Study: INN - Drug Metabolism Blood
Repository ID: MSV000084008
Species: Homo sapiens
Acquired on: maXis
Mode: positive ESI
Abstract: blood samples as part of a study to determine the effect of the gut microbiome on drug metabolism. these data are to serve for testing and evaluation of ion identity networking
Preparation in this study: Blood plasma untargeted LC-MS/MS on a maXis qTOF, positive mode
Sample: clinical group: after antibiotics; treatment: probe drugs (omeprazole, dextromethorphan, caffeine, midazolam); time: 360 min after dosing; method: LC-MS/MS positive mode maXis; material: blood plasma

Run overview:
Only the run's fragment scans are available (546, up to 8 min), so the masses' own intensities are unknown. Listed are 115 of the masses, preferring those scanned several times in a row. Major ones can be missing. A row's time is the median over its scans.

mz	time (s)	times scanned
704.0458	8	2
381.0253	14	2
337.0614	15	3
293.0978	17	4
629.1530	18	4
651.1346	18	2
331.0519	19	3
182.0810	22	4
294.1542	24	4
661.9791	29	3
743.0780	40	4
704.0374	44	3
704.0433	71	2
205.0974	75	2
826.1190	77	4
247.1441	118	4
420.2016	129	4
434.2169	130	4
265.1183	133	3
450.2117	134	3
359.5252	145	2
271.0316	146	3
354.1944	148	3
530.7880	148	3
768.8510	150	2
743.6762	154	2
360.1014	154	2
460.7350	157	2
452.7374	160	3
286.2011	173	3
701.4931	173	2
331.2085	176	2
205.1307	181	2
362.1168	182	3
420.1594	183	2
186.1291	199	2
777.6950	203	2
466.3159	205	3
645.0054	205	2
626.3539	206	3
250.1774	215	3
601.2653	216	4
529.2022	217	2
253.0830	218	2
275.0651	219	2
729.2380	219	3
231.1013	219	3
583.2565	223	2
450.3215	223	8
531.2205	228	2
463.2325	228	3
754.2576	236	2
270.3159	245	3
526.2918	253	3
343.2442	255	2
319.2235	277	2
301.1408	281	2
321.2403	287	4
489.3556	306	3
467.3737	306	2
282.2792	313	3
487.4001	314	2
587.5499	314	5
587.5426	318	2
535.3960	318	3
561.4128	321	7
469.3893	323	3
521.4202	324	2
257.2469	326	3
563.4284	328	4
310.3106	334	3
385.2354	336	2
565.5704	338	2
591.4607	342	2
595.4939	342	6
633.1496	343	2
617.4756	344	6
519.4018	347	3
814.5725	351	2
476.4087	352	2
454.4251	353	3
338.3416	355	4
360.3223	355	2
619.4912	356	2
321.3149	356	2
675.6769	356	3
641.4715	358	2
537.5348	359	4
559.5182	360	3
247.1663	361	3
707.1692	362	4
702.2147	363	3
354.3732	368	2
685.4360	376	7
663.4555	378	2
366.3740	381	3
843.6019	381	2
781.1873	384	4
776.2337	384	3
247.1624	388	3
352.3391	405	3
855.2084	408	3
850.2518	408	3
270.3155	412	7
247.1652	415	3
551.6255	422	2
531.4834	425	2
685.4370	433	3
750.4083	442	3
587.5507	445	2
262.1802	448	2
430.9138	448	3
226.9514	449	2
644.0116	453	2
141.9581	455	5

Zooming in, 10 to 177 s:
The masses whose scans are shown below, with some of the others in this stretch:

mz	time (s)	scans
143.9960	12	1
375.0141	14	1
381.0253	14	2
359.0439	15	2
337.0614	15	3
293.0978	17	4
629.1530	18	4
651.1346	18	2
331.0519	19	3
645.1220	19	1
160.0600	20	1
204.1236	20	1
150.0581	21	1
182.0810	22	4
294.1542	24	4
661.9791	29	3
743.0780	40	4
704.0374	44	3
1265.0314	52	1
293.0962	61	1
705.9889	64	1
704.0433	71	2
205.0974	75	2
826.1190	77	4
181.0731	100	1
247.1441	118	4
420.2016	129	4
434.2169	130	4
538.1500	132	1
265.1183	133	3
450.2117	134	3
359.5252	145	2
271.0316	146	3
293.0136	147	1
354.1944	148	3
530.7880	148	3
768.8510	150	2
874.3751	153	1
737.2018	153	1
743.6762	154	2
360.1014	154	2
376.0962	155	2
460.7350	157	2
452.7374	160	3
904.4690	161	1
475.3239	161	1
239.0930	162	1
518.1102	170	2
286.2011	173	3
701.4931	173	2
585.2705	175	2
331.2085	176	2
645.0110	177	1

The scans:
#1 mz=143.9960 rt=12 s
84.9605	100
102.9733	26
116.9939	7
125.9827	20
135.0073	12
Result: Reads as inorganic or metal-containing ion. Estimated probability 0.80.

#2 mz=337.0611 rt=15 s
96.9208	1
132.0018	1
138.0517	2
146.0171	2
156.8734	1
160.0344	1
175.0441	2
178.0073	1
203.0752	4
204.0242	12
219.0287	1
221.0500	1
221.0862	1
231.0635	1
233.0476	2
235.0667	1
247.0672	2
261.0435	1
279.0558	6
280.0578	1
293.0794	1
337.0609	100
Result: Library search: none. Tentative formulas, best first: C13H13N4O5S+, score 0.22.

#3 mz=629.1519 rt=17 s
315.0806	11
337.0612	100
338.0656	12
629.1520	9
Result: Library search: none. Tentative formulas, best first: C30H29O15+, score 0.42.

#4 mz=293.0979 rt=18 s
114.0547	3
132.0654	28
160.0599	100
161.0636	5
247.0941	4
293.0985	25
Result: [M+H]+ of EDTA (C10H16N2O8); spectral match. O=C(O)CN(CCN(CC(=O)O)CC(=O)O)CC(=O)O.
Fragment ions: m/z 293.0985 precursor | m/z 247.0941 C9H15N2O6+ (CH2O2 lost) | m/z 160.0599 C6H10NO4+ (C4H7NO4 lost) | m/z 132.0654 C5H10NO3+ (C5H7NO5 lost) | m/z 114.0547 C5H8NO2+ (C5H9NO6 lost)

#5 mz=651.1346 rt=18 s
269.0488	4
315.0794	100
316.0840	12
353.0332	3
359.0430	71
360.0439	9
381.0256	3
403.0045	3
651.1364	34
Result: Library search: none. Tentative formulas, best first: C25H32O18P+, score 0.12.

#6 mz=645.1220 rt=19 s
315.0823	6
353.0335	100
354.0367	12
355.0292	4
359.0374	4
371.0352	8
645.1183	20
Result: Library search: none. Tentative formulas, best first: C33H25O14+, score 0.28.

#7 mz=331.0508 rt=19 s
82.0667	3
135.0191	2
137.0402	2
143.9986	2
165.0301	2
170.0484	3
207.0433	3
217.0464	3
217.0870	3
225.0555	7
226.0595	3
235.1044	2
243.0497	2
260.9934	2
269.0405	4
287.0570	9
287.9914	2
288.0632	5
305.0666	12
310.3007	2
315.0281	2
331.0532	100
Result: Appears at about the same time as scan 4, and together they fit one molecule, C10H16N2O8, as [M+H]+ there and [M+K]+ here. From this scan alone: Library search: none. No confident formula. Small ions: 82.0667 C5H8N+.

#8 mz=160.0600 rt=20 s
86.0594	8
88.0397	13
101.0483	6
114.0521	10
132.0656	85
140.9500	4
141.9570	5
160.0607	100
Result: Ion formula probably C6H10NO4+. This scan alone may not settle the call. Estimated probability 0.88.
Fragment ions: m/z 160.0607 precursor | m/z 132.0656 C5H10NO3+ (CO lost) | m/z 88.0397 C3H6NO2+ (C3H4O2 lost) | m/z 86.0594 C4H8NO+ (C2H2O3 lost)
Possible structures (probability): 2-(2-oxomorpholin-4-yl)acetic acid, O=C(O)CN1CCOC(=O)C1 as [M+H]+: 9% | N-(2-hydroxyethyl)iminodiacetic acid, O=C(O)CN(CCO)CC(=O)O as [M+H-H2O]+: 6% | something else: 85%

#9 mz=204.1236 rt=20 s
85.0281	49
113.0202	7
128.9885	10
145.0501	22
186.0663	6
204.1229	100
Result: Tentatively Acetylcarnitine, CC(=O)OC(CC(=O)O)C[N+](C)(C)C (C9H18NO4, [M]+). Estimated probability 0.68.
Fragment ions: m/z 204.1229 precursor | m/z 145.0501 C6H9O4+ (C3H9N lost) | m/z 85.0281 C4H5O2+ (C5H13NO2 lost)
Possible structures for C9H18NO4 [M]+ (probability): Acetylcarnitine, CC(=O)OC(CC(=O)O)C[N+](C)(C)C: 68% | something else: 32%

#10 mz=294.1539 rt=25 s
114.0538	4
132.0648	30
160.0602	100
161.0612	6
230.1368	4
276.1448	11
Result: C12H24NO7+; most likely C12H23NO7 as [M+H]+. No structure assigned. Estimated probability 0.77.
Fragment ions: m/z 276.1448 C12H22NO6+ (H2O lost) | m/z 160.0602 C6H10NO4+ (C6H14O3 lost) | m/z 132.0648 C5H10NO3+ (C7H14O4 lost)

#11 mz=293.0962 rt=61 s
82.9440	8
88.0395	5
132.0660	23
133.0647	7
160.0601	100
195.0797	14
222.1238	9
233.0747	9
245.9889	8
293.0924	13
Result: [M+H]+ of C10H16N2O8; probably EDTA, O=C(O)CN(CCN(CC(=O)O)CC(=O)O)CC(=O)O or a near isomer. Estimated probability 0.79. Class: Carboxylic acids and derivatives.
Fragment ions: m/z 233.0747 C8H13N2O6+ (C2H4O2 lost) | m/z 160.0601 C6H10NO4+ (C4H7NO4 lost) | m/z 133.0647 C9H9O+ | m/z 132.0660 C5H10NO3+ (C5H7NO5 lost) | m/z 88.0395 C3H6NO2+
Possible structures for C10H16N2O8 [M+H]+ (probability): EDTA, O=C(O)CN(CCN(CC(=O)O)CC(=O)O)CC(=O)O: 31% | something else: 69%

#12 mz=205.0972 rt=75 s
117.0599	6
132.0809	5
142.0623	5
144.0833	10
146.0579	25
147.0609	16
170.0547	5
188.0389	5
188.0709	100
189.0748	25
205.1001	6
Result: [M+H]+ of C11H12N2O2, probably Tryptophan, NC(Cc1c[nH]c2ccccc12)C(=O)O. This scan alone may not settle the call. Estimated probability 0.72.
Fragment ions: m/z 188.0709 C11H10NO2+ (NH3 lost) | m/z 132.0809 C9H10N+ (C2H3NO2 lost)
Possible structures for C11H12N2O2 [M+H]+ (probability): Tryptophan, NC(Cc1c[nH]c2ccccc12)C(=O)O: 72% | something else: 28%

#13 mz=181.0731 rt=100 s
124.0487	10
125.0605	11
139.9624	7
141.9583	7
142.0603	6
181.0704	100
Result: Ion formula probably C7H9N4O2+.

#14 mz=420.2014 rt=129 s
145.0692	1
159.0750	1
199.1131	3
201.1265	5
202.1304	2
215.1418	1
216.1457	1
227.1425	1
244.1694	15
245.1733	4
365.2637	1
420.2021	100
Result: Tentatively O=C(O)C1OC(Oc2ccc3c(c2)C24CCCCC2C(C3)NCC4)C(O)C(O)C1O or a related isomer (C22H29NO7, [M+H]+). Estimated probability 0.67.
Fragment ions: m/z 420.2021 precursor | m/z 244.1694 C16H22NO+ (C6H8O6 lost) | m/z 215.1418 C15H19O+ | m/z 201.1265 C14H17O+ | m/z 199.1131 C14H15O+

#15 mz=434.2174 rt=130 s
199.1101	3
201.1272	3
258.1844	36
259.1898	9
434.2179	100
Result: Tentatively dextrorphan O-glucuronide, CN1CCC23CCCCC2C1Cc1ccc(OC2OC(C(=O)O)C(O)C(O)C2O)cc13 or a related isomer (C23H31NO7, [M+H]+). Estimated probability 0.68.
Fragment ions: m/z 434.2179 precursor | m/z 258.1844 C17H24NO+ (C6H8O6 lost) | m/z 201.1272 C14H17O+ | m/z 199.1101 C14H15O+

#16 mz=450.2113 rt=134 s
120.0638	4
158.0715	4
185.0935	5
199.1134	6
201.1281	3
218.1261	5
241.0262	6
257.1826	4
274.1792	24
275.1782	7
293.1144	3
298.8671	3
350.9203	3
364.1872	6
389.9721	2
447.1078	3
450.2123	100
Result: C23H32NO8+; most likely C23H31NO8 as [M+H]+. No structure assigned. This scan alone may not settle the call. Estimated probability 0.77.
Fragment ions: m/z 450.2123 precursor | m/z 275.1782 C21H23+ | m/z 274.1792 C17H24NO2+ (C6H8O6 lost) | m/z 201.1281 C14H17O+ | m/z 199.1134 C14H15O+ | m/z 120.0638 C4H10NO3+
Possible structures for C23H31NO8 [M+H]+ (probability): C[N+]1([O-])CCC23CCCCC2C1Cc1ccc(OC2OC(C(=O)O)C(O)C(O)C2O)cc13 (in silico): 8% | CN1CCC23CCCCC2C1C(O)c1ccc(OC2OC(C(=O)O)C(O)C(O)C2O)cc13: 8% | something else: 84%

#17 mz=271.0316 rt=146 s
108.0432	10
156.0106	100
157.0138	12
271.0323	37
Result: sulfamethizole, C9H10N4O2S2, [M+H]+, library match (level 2). SMILES Cc1nnc(NS(=O)(=O)c2ccc(N)cc2)s1.
Fragment ions: m/z 271.0323 precursor | m/z 156.0106 C6H6NO2S+ (C3H5N3S lost) | m/z 108.0432 C6H6NO+ (C3H5N3OS2 lost)

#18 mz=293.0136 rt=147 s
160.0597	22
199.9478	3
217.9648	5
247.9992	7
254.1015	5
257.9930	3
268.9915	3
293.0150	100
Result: Elutes with scan 17, and the two masses fit one molecule, C9H10N4O2S2, as [M+H]+ there and [M+Na]+ here. [M+Na]+ of C9H10N4O2S2, probably sulfamethizole, Cc1nnc(NS(=O)(=O)c2ccc(N)cc2)s1. Another ion of the same compound would help confirm this. Estimated probability 0.87.

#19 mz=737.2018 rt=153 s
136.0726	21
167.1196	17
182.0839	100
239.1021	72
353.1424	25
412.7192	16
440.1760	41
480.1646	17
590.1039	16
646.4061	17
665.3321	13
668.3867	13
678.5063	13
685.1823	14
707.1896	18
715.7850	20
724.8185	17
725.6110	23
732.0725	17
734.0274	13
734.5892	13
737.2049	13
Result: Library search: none. No confident formula. Losses from the precursor: CH2O to 707.1896. Small ions: 167.1196 C9H15N2O+.

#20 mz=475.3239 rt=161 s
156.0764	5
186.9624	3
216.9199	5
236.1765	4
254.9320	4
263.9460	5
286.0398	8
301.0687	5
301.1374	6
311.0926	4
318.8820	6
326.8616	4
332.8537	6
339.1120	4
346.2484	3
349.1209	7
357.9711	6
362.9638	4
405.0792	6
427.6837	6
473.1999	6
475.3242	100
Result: Ion formula C24H44N4NaO4+; adduct and structure open. Another ion of the same compound would help confirm this.

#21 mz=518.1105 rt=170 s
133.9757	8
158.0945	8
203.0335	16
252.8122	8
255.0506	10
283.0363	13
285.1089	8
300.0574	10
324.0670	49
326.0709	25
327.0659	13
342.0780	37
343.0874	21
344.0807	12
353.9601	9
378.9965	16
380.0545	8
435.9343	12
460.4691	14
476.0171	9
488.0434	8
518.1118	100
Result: C24H22ClFN3O7+; most likely C24H21ClFN3O7 as [M+H]+. No structure assigned. This scan alone may not settle the call. Estimated probability 0.78.
Fragment ions: m/z 518.1118 precursor | m/z 158.0945 C11H12N+
Possible structures for C24H21ClFN3O7 [M+H]+ (probability): 1-hydroxymidazolam beta-glucuronide, O=C(O)C1OC(OCc2ncc3n2-c2ccc(Cl)cc2C(c2ccccc2F)=NC3)C(O)C(O)C1O: 31% | 4-hydroxymidazolam beta-glucuronide, Cc1ncc2n1-c1ccc(Cl)cc1C(c1ccccc1F)=NC2OC1OC(C(=O)O)C(O)C(O)C1O: 7% | O=C(O)C1OC(OCc2cnc3n2-c2ccc(Cl)cc2C(c2ccccc2F)=NC3)C(O)C(O)C1O: 5% | something else: 57%

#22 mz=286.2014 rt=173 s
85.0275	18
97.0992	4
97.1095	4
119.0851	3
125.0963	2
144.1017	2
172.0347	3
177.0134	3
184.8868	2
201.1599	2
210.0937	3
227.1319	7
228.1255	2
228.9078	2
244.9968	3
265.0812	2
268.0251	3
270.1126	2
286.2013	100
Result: Ion formula C15H28NO4+; adduct and structure open.

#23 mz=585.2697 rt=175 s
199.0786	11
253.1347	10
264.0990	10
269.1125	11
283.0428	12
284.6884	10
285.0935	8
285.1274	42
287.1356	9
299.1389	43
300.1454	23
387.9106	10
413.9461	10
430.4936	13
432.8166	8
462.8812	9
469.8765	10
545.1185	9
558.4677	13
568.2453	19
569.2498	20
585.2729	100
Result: Ion formula probably C33H37N4O6+. This scan alone may not settle the call. Estimated probability 0.84.
Fragment ions: m/z 585.2729 precursor | m/z 568.2453 C33H34N3O6+ (NH3 lost) | m/z 300.1454 C14H22NO6+ | m/z 299.1389 C17H19N2O3+ | m/z 285.1274 C21H17O+ | m/z 285.0935 C20H13O2+ | m/z 283.0428 C13H7N4O4+ | m/z 269.1125 C12H17N2O5+ | m/z 253.1347 C16H17N2O+
Possible structures for C33H36N4O6 [M+H]+ (probability): C=CC1=C(C)C(=O)NC1=Cc1[nH]c(Cc2[nH]c(C=C3NC(=O)C(C)=C3C=C)c(C)c2CCC(=O)O)c(CCC(=O)O)c1C: 5% | C=Cc1c(Cc2[nH]c(C=c3[nH]c(O)c(CCC(=O)O)c3=C)c(C)c2C=C)[nH]c(C=c2[nH]c(O)c(CCC(=O)O)c2=C)c1C: 3% | C=Cc1c(Cc2[nH]c(C=C3NC(=O)C(CCC(=O)O)=C3C)c(C)c2C=C)[nH]c(C=C2NC(=O)C(CCC(=O)O)=C2C)c1C: 3% | something else: 89%

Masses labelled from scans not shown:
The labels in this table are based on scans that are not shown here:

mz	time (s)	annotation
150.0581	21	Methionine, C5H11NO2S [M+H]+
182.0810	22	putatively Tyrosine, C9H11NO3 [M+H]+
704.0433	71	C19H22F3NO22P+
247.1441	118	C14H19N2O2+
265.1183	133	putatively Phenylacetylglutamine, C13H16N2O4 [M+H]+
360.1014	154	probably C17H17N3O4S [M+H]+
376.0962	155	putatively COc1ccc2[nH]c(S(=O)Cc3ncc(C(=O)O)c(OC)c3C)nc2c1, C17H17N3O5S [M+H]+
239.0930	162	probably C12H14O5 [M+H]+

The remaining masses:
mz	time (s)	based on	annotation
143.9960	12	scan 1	probably an inorganic or metal-containing ion
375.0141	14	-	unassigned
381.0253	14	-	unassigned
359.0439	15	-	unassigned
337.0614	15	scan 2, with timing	probably [M+2Na-H]+ of the molecule that gives 293.0978 (putatively EDTA), usually a lab contaminant
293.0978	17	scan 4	putatively EDTA, C10H16N2O8 [M+H]+, usually a lab contaminant
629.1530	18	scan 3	unassigned
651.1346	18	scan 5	unassigned
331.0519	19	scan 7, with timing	probably [M+K]+ of the molecule that gives 293.0978 (putatively EDTA), usually a lab contaminant
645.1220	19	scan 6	unassigned
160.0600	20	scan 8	tentatively C6H10NO4+
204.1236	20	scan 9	tentatively Acetylcarnitine, C9H18NO4 [M]+
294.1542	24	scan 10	probably C12H23NO7 [M+H]+
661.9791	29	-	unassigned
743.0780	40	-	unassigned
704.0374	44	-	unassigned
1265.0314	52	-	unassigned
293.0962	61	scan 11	likely EDTA or an isomer, C10H16N2O8 [M+H]+, usually a lab contaminant
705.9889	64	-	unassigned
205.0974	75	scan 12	likely Tryptophan, C11H12N2O2 [M+H]+
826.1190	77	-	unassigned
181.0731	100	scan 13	tentatively C7H9N4O2+
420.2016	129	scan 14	tentatively O=C(O)C1OC(Oc2ccc3c(c2)C24CCCCC2C(C3)NCC4)C(O)C(O)C1O or an isomer, C22H29NO7 [M+H]+
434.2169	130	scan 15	tentatively dextrorphan O-glucuronide or an isomer, C23H31NO7 [M+H]+
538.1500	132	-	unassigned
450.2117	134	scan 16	probably C23H31NO8 [M+H]+
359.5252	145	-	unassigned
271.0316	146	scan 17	putatively sulfamethizole, C9H10N4O2S2 [M+H]+, often an added standard
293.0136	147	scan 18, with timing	probably [M+Na]+ of the molecule that gives 271.0316 (putatively sulfamethizole), often an added standard
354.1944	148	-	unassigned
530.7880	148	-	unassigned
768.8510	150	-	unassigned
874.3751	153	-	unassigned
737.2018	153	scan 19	unassigned
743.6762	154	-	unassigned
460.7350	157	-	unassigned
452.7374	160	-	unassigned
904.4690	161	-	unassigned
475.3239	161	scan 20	probably C24H44N4NaO4+
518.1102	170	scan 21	probably C24H21ClFN3O7 [M+H]+
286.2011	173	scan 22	probably C15H28NO4+
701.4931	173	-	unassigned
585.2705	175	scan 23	tentatively C33H37N4O6+
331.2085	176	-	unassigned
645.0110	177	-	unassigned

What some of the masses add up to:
- At 17 s, 3 masses probably come from one molecule, putatively EDTA (C10H16N2O8), usually a lab contaminant: 293.0978 [M+H]+, 331.0519 [M+K]+ and 337.0614 [M+2Na-H]+.
- At 146 s, 2 masses probably come from one molecule, putatively sulfamethizole (C9H10N4O2S2), often an added standard: 271.0316 [M+H]+ and 293.0136 [M+Na]+.